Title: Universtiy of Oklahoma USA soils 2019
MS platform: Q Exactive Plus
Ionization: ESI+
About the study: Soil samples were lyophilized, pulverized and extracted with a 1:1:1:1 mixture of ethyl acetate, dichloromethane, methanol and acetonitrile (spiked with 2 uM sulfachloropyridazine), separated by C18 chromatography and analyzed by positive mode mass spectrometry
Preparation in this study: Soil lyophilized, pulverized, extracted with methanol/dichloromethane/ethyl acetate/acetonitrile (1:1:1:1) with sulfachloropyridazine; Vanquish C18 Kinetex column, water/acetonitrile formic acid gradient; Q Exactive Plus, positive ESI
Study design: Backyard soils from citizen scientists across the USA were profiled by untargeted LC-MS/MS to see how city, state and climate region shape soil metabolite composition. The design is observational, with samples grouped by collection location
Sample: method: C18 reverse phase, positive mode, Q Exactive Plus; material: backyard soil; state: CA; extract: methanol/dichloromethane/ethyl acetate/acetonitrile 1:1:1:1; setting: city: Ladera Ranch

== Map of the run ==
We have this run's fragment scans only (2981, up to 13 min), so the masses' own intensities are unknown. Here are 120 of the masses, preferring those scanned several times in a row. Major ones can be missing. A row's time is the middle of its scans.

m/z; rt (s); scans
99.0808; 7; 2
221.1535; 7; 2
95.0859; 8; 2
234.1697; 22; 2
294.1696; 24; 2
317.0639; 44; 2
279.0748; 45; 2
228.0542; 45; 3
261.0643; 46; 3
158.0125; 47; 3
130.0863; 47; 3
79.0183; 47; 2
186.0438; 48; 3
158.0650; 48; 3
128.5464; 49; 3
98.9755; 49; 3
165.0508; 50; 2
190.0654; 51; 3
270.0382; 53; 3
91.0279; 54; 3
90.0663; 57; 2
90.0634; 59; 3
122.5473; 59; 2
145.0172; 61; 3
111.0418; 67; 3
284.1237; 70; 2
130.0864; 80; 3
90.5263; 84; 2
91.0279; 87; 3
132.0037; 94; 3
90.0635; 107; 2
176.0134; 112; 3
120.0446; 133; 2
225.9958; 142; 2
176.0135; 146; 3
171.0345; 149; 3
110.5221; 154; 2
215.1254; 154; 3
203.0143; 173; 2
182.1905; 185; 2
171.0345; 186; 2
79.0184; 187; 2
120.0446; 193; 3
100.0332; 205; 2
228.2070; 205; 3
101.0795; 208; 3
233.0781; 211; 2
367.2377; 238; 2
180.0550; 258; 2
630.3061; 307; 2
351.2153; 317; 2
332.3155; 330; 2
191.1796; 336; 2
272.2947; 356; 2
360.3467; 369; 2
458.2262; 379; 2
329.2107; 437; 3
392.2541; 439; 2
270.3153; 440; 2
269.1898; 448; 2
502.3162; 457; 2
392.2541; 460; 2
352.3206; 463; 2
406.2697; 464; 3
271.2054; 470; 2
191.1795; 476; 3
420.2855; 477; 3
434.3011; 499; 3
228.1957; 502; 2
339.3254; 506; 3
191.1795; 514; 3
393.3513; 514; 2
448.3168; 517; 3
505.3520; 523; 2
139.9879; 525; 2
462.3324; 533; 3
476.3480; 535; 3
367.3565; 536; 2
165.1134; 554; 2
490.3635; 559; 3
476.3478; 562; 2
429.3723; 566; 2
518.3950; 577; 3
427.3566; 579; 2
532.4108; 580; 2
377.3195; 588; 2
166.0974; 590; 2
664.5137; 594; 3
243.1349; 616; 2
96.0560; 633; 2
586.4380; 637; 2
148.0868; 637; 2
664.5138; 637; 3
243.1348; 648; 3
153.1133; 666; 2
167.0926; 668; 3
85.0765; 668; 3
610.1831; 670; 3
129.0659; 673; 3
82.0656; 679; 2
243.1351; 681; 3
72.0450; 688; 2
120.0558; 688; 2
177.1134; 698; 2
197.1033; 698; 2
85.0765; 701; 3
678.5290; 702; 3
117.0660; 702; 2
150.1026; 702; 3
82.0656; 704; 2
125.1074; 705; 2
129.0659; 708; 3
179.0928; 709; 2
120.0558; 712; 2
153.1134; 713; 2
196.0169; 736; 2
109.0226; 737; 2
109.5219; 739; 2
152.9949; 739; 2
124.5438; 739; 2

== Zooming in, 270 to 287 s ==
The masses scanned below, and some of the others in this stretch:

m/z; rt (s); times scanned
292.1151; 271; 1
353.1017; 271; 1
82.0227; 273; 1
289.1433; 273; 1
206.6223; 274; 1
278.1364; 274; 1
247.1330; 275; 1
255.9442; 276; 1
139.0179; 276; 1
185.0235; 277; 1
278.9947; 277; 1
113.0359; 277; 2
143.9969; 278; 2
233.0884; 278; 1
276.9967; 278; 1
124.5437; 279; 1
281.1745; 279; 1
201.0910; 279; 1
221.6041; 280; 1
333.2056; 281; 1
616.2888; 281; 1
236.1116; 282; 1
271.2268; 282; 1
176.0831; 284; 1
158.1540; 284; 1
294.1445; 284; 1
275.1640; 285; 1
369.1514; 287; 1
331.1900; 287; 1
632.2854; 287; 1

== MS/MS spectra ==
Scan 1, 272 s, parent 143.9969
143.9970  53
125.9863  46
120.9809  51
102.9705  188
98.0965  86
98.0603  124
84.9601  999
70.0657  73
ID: No confident match or formula.

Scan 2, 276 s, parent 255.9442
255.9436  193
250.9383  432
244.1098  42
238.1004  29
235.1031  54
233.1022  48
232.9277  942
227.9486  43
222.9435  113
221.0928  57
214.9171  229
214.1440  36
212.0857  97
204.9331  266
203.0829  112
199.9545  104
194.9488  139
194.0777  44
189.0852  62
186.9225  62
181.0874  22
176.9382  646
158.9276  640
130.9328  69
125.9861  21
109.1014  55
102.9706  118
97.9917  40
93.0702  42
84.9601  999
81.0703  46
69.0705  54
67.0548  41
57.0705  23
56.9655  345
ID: Likely inorganic or metal-containing ion.

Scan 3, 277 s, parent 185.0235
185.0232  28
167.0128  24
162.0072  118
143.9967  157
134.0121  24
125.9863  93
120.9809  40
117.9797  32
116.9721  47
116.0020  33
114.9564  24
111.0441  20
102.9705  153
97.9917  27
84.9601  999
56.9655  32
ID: Probably not a sample metabolite as such: calcium adduct ion, CaC5H9N2O3+.

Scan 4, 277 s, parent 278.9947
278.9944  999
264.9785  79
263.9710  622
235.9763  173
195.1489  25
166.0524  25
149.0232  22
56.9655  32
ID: Likely inorganic or metal-containing ion.

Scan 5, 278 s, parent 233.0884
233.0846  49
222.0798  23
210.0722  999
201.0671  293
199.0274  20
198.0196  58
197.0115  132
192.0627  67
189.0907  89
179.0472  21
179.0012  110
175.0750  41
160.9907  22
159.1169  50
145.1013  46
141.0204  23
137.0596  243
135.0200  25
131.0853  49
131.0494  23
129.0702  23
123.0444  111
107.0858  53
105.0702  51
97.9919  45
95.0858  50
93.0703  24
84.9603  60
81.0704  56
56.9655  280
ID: Low-mass fragments fit 123.0444 C7H7O2+, 107.0858 C8H11+, 105.0702 C8H9+, 81.0704 C6H9+.

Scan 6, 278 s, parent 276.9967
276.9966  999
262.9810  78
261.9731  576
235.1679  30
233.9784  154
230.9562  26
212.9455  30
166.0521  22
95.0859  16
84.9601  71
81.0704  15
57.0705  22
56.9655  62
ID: Likely inorganic or metal-containing ion.

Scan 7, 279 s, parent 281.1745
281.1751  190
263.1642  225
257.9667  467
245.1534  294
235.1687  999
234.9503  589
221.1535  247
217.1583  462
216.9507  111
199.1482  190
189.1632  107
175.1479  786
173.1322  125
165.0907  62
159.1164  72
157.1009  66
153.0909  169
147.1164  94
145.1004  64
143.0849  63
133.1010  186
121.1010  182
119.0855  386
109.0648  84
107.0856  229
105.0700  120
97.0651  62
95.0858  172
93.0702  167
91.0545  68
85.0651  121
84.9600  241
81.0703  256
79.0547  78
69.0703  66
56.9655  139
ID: Likely formula C16H24O4 ([M+H]+, ion C16H25O4+).
Peak formulas, by exact mass:
m/z 69.0703 C5H9+
m/z 79.0547 C6H7+
m/z 81.0703 C6H9+
m/z 85.0651 C5H9O+ (C11H16O3 lost)
m/z 91.0545 C7H7+ (C9H18O4 lost)
m/z 93.0702 C7H9+ (C9H16O4 lost)
m/z 95.0858 C7H11+ (C9H14O4 lost)
m/z 97.0651 C6H9O+ (C10H16O3 lost)
m/z 105.0700 C8H9+ (C8H16O4 lost)
m/z 107.0856 C8H11+ (C8H14O4 lost)
m/z 109.0648 C7H9O+ (C9H16O3 lost)
m/z 119.0855 C9H11+ (C7H14O4 lost)
m/z 121.1010 C9H13+ (C7H12O4 lost)
m/z 133.1010 C10H13+ (C6H12O4 lost)
m/z 143.0849 C11H11+
m/z 145.1004 C11H13+ (C5H12O4 lost)
m/z 147.1164 C11H15+ (C5H10O4 lost)
m/z 153.0909 C9H13O2+ (C7H12O2 lost)
m/z 159.1164 C12H15+ (C4H10O4 lost)
m/z 165.0907 C10H13O2+ (C6H12O2 lost)
m/z 173.1322 C13H17+ (C3H8O4 lost)
m/z 175.1479 C13H19+ (C3H6O4 lost)
m/z 189.1632 C14H21+ (C2H4O4 lost)
m/z 199.1482 C15H19+
m/z 217.1583 C15H21O+ (CH2O2 + H2O lost)
m/z 221.1535 C14H21O2+ (C2H4O2 lost)
m/z 235.1687 C15H23O2+ (CH2O2 lost)
m/z 245.1534 C16H21O2+ (2 H2O lost)
m/z 263.1642 C16H23O3+ (H2O lost)
m/z 281.1751 C16H25O4+ precursor
Structure candidates for C16H24O4 [M+H]+, most likely first:
CC1CCCC=CC2CC(O)CC2C(O)C=CC(=O)O1: 23%
CC12CCC3C(C)(C(=O)O)CCCC3(C)C1CC(=O)O2: 3%
none of these: 74%

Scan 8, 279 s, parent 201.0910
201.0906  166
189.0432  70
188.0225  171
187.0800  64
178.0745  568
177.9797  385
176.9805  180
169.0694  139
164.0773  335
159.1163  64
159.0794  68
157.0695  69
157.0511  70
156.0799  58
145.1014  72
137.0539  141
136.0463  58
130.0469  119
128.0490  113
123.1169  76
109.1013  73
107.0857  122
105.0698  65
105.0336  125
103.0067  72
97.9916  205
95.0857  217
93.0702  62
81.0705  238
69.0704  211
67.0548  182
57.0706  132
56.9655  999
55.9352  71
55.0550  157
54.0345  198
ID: Composition C13H13O2+; not identified further. Possibly formed in the source. Some main peaks are unassigned, so the spectrum may be mixed.

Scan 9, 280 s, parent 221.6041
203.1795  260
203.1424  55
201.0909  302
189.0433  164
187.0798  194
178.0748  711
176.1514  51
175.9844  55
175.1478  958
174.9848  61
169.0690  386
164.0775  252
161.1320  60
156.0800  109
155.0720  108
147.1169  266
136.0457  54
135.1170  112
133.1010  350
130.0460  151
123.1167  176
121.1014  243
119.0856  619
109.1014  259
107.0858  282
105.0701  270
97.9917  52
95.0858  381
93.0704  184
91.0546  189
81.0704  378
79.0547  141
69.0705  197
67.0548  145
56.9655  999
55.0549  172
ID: Unassigned.

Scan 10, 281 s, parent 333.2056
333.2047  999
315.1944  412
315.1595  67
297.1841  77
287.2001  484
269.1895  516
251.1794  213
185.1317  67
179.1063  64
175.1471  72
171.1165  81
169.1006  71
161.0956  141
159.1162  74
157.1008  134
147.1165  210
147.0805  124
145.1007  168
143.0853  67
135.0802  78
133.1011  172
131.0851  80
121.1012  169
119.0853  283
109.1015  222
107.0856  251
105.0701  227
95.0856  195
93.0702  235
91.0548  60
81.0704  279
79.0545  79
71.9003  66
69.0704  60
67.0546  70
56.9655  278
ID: Likely formula C20H28O4 ([M+H]+, ion C20H29O4+).
Peak formulas, by exact mass:
m/z 67.0546 C5H7+
m/z 69.0704 C5H9+
m/z 79.0545 C6H7+
m/z 81.0704 C6H9+
m/z 91.0548 C7H7+
m/z 93.0702 C7H9+
m/z 95.0856 C7H11+
m/z 105.0701 C8H9+
m/z 107.0856 C8H11+
m/z 109.1015 C8H13+
m/z 119.0853 C9H11+
m/z 121.1012 C9H13+
m/z 131.0851 C10H11+
m/z 133.1011 C10H13+
m/z 135.0802 C9H11O+ (C11H18O3 lost)
m/z 143.0853 C11H11+ (C9H18O4 lost)
m/z 145.1007 C11H13+ (C9H16O4 lost)
m/z 147.0805 C10H11O+ (C10H18O3 lost)
m/z 147.1165 C11H15+ (C9H14O4 lost)
m/z 157.1008 C12H13+ (C8H16O4 lost)
m/z 159.1162 C12H15+ (C8H14O4 lost)
m/z 161.0956 C11H13O+ (C9H16O3 lost)
m/z 169.1006 C13H13+ (C7H16O4 lost)
m/z 171.1165 C13H15+ (C7H14O4 lost)
m/z 179.1063 C11H15O2+ (C9H14O2 lost)
m/z 185.1317 C14H17+ (C6H12O4 lost)
m/z 251.1794 C19H23+
m/z 269.1895 C19H25O+ (CH2O2 + H2O lost)
m/z 287.2001 C19H27O2+ (CH2O2 lost)
m/z 297.1841 C20H25O2+ (2 H2O lost)
m/z 333.2047 C20H29O4+ precursor

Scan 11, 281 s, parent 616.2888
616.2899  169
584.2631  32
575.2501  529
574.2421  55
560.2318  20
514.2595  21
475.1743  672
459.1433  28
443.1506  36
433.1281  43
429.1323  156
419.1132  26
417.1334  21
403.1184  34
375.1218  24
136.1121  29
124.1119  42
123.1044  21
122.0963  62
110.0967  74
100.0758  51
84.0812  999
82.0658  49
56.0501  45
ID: Low-mass fragments fit 122.0963 C8H12N+, 110.0967 C7H12N+, 100.0758 C5H10NO+, 84.0812 C5H10N+. Tentative formulas, best first: C36H42NO8+ 0.09.

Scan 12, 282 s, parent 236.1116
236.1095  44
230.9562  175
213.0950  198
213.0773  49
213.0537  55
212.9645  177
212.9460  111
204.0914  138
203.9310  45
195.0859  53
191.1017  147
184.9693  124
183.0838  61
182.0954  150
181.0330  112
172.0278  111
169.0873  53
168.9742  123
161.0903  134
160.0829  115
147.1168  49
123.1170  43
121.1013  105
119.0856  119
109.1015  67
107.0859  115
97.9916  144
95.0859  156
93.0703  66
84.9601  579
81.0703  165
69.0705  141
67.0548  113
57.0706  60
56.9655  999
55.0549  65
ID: Low-mass fragments fit 121.1013 C9H13+, 119.0856 C9H11+, 109.1015 C8H13+, 107.0859 C8H11+, 95.0859 C7H11+, 93.0703 C7H9+, 81.0703 C6H9+, 69.0705 C5H9+, 67.0548 C5H7+, 55.0549 C4H7+.

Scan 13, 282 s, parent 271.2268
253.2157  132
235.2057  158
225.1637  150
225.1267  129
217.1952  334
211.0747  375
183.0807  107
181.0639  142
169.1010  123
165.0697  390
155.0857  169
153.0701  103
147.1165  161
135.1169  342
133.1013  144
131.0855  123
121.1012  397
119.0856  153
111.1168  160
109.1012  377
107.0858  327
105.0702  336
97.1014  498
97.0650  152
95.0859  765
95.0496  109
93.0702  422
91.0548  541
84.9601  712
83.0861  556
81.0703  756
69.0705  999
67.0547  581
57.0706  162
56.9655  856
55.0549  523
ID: Composition C16H31O3+; not identified further. Class: Fatty Acyls.
Peak formulas, by exact mass:
m/z 55.0549 C4H7+
m/z 57.0706 C4H9+
m/z 67.0547 C5H7+
m/z 69.0705 C5H9+
m/z 81.0703 C6H9+ (C10H22O3 lost)
m/z 83.0861 C6H11+ (C10H20O3 lost)
m/z 91.0548 C7H7+
m/z 93.0702 C7H9+
m/z 95.0496 C6H7O+
m/z 95.0859 C7H11+ (C9H20O3 lost)
m/z 97.0650 C6H9O+ (C10H22O2 lost)
m/z 97.1014 C7H13+ (C9H18O3 lost)
m/z 105.0702 C8H9+
m/z 107.0858 C8H11+
m/z 109.1012 C8H13+ (C8H18O3 lost)
m/z 111.1168 C8H15+ (C8H16O3 lost)
m/z 119.0856 C9H11+
m/z 121.1012 C9H13+
m/z 131.0855 C10H11+
m/z 133.1013 C10H13+
m/z 135.1169 C10H15+
m/z 147.1165 C11H15+
m/z 217.1952 C16H25+ (3 H2O lost)
m/z 235.2057 C16H27O+ (2 H2O lost)
m/z 253.2157 C16H29O2+ (H2O lost)

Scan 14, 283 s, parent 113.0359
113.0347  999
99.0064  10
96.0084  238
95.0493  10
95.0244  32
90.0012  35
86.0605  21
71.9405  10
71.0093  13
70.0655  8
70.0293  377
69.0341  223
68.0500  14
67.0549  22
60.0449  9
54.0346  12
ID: [M+H]+ of C4H4N2O2; best candidate, uncertain: Uracil, O=c1cc[nH]c(=O)[nH]1.
Peak formulas, by exact mass:
m/z 70.0293 C3H4NO+ (HNCO lost)
m/z 95.0244 C4H3N2O+ (H2O lost)
m/z 96.0084 C4H2NO2+ (NH3 lost)
m/z 113.0347 C4H5N2O2+ precursor
Structure candidates for C4H4N2O2 [M+H]+, most likely first:
Uracil, O=c1cc[nH]c(=O)[nH]1: 52%
none of these: 48%

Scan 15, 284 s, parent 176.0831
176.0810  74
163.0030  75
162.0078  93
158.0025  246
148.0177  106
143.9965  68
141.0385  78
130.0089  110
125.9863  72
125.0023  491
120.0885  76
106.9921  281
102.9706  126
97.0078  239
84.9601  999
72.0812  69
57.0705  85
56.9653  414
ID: Low-mass fragments fit 72.0812 C4H10N+, 57.0705 C4H9+.

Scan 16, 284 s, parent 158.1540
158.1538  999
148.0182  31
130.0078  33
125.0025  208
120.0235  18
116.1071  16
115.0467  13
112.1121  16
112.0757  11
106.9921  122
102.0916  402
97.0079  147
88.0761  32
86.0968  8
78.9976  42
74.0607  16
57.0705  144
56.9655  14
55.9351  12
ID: Likely formula C9H19NO ([M+H]+, ion C9H20NO+).
Peak formulas, by exact mass:
m/z 57.0705 C4H9+ (C5H11NO lost)
m/z 74.0607 C3H8NO+ (C6H12 lost)
m/z 88.0761 C4H10NO+ (C5H10 lost)
m/z 102.0916 C5H12NO+ (C4H8 lost)
m/z 158.1538 C9H20NO+ precursor

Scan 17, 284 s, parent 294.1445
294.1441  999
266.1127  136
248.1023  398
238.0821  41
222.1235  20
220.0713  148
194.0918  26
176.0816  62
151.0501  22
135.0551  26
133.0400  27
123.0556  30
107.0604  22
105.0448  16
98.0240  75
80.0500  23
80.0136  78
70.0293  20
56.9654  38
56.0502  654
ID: Likely formula C14H19N3O4 ([M+H]+, ion C14H20N3O4+).
Peak formulas, by exact mass:
m/z 56.0502 C3H6N+
m/z 80.0136 C4H2NO+
m/z 98.0240 C4H4NO2+ (C10H16N2O2 lost)
m/z 123.0556 C6H7N2O+ (C8H13NO3 lost)
m/z 133.0400 C7H5N2O+ (C7H15NO3 lost)
m/z 176.0816 C9H10N3O+ (C5H10O3 lost)
m/z 220.0713 C10H10N3O3+ (C4H10O lost)
m/z 238.0821 C10H12N3O4+ (C4H8 lost)
m/z 248.1023 C12H14N3O3+ (C2H6O lost)
m/z 266.1127 C12H16N3O4+ (C2H4 lost)
m/z 294.1441 C14H20N3O4+ precursor

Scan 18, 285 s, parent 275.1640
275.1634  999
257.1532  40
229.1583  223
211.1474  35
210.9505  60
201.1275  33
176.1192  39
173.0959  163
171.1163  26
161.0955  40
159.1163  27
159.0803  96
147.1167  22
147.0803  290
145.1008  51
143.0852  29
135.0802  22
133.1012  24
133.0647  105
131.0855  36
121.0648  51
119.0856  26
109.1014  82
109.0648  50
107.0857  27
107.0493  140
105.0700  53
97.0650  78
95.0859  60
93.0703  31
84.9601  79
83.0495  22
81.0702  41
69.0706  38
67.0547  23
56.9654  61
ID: [M+H]+ of C17H22O3; best candidate, uncertain: Podocarpic acid, CC1(C(=O)O)CCCC2(C)c3cc(O)ccc3CCC12.
Peak formulas, by exact mass:
m/z 67.0547 C5H7+
m/z 69.0706 C5H9+
m/z 81.0702 C6H9+ (C11H14O3 lost)
m/z 83.0495 C5H7O+ (C12H16O2 lost)
m/z 93.0703 C7H9+ (C10H14O3 lost)
m/z 95.0859 C7H11+ (C10H12O3 lost)
m/z 97.0650 C6H9O+ (C11H14O2 lost)
m/z 105.0700 C8H9+ (C9H14O3 lost)
m/z 107.0493 C7H7O+ (C10H16O2 lost)
m/z 107.0857 C8H11+ (C9H12O3 lost)
m/z 109.0648 C7H9O+ (C10H14O2 lost)
m/z 109.1014 C8H13+ (C9H10O3 lost)
m/z 119.0856 C9H11+ (C8H12O3 lost)
m/z 121.0648 C8H9O+ (C9H14O2 lost)
m/z 131.0855 C10H11+ (C7H12O3 lost)
m/z 133.0647 C9H9O+ (C8H14O2 lost)
m/z 133.1012 C10H13+ (C7H10O3 lost)
m/z 135.0802 C9H11O+ (C8H12O2 lost)
m/z 143.0852 C11H11+ (C6H12O3 lost)
m/z 145.1008 C11H13+ (C6H10O3 lost)
m/z 147.0803 C10H11O+ (C7H12O2 lost)
m/z 147.1167 C11H15+ (C6H8O3 lost)
m/z 159.0803 C11H11O+ (C6H12O2 lost)
m/z 159.1163 C12H15+ (C5H8O3 lost)
m/z 161.0955 C11H13O+ (C6H10O2 lost)
m/z 171.1163 C13H15+ (C4H8O3 lost)
m/z 173.0959 C12H13O+ (C5H10O2 lost)
m/z 176.1192 C12H16O+•
m/z 201.1275 C14H17O+ (C3H6O2 lost)
m/z 211.1474 C16H19+ (CH2O2 + H2O lost)
m/z 229.1583 C16H21O+ (CH2O2 lost)
m/z 257.1532 C17H21O2+ (H2O lost)
m/z 275.1634 C17H23O3+ precursor
Structure candidates for C17H22O3 [M+H]+, most likely first:
Podocarpic acid, CC1(C(=O)O)CCCC2(C)c3cc(O)ccc3CCC12: 53%
13-Hydroxy-8,11,13-podocarpatrien-18-oic acid, CC1(C(=O)O)CCCC2(C)c3ccc(O)cc3CCC12: 16%
none of these: 31%

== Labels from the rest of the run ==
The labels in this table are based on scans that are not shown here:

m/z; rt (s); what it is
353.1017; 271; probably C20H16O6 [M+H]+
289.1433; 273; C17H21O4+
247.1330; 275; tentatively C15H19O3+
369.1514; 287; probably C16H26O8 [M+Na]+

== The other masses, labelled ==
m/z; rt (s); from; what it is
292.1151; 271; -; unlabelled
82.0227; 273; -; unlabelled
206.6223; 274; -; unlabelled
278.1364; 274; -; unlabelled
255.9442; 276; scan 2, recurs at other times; probably an inorganic or metal-containing ion (perhaps background, or a peak's tail)
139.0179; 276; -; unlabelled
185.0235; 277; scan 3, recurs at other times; probably a calcium adduct ion (perhaps background, or a peak's tail)
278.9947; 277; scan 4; probably an inorganic or metal-containing ion
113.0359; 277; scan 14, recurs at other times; tentatively Uracil, C4H4N2O2 [M+H]+ (perhaps background, or a peak's tail)
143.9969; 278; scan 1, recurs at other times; unlabelled (perhaps background, or a peak's tail)
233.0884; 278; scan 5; unlabelled
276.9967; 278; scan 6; probably an inorganic or metal-containing ion
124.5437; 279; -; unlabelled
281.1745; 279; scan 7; probably C16H24O4 [M+H]+
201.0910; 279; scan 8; probably C13H13O2+ (the spectrum may be mixed)
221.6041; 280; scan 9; unlabelled
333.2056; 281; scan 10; probably C20H28O4 [M+H]+
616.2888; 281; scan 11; unlabelled
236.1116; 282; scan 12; unlabelled
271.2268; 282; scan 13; C16H31O3+
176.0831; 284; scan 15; unlabelled
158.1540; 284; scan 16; probably C9H19NO [M+H]+
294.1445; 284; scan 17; probably C14H19N3O4 [M+H]+
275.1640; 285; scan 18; tentatively Podocarpic acid, C17H22O3 [M+H]+
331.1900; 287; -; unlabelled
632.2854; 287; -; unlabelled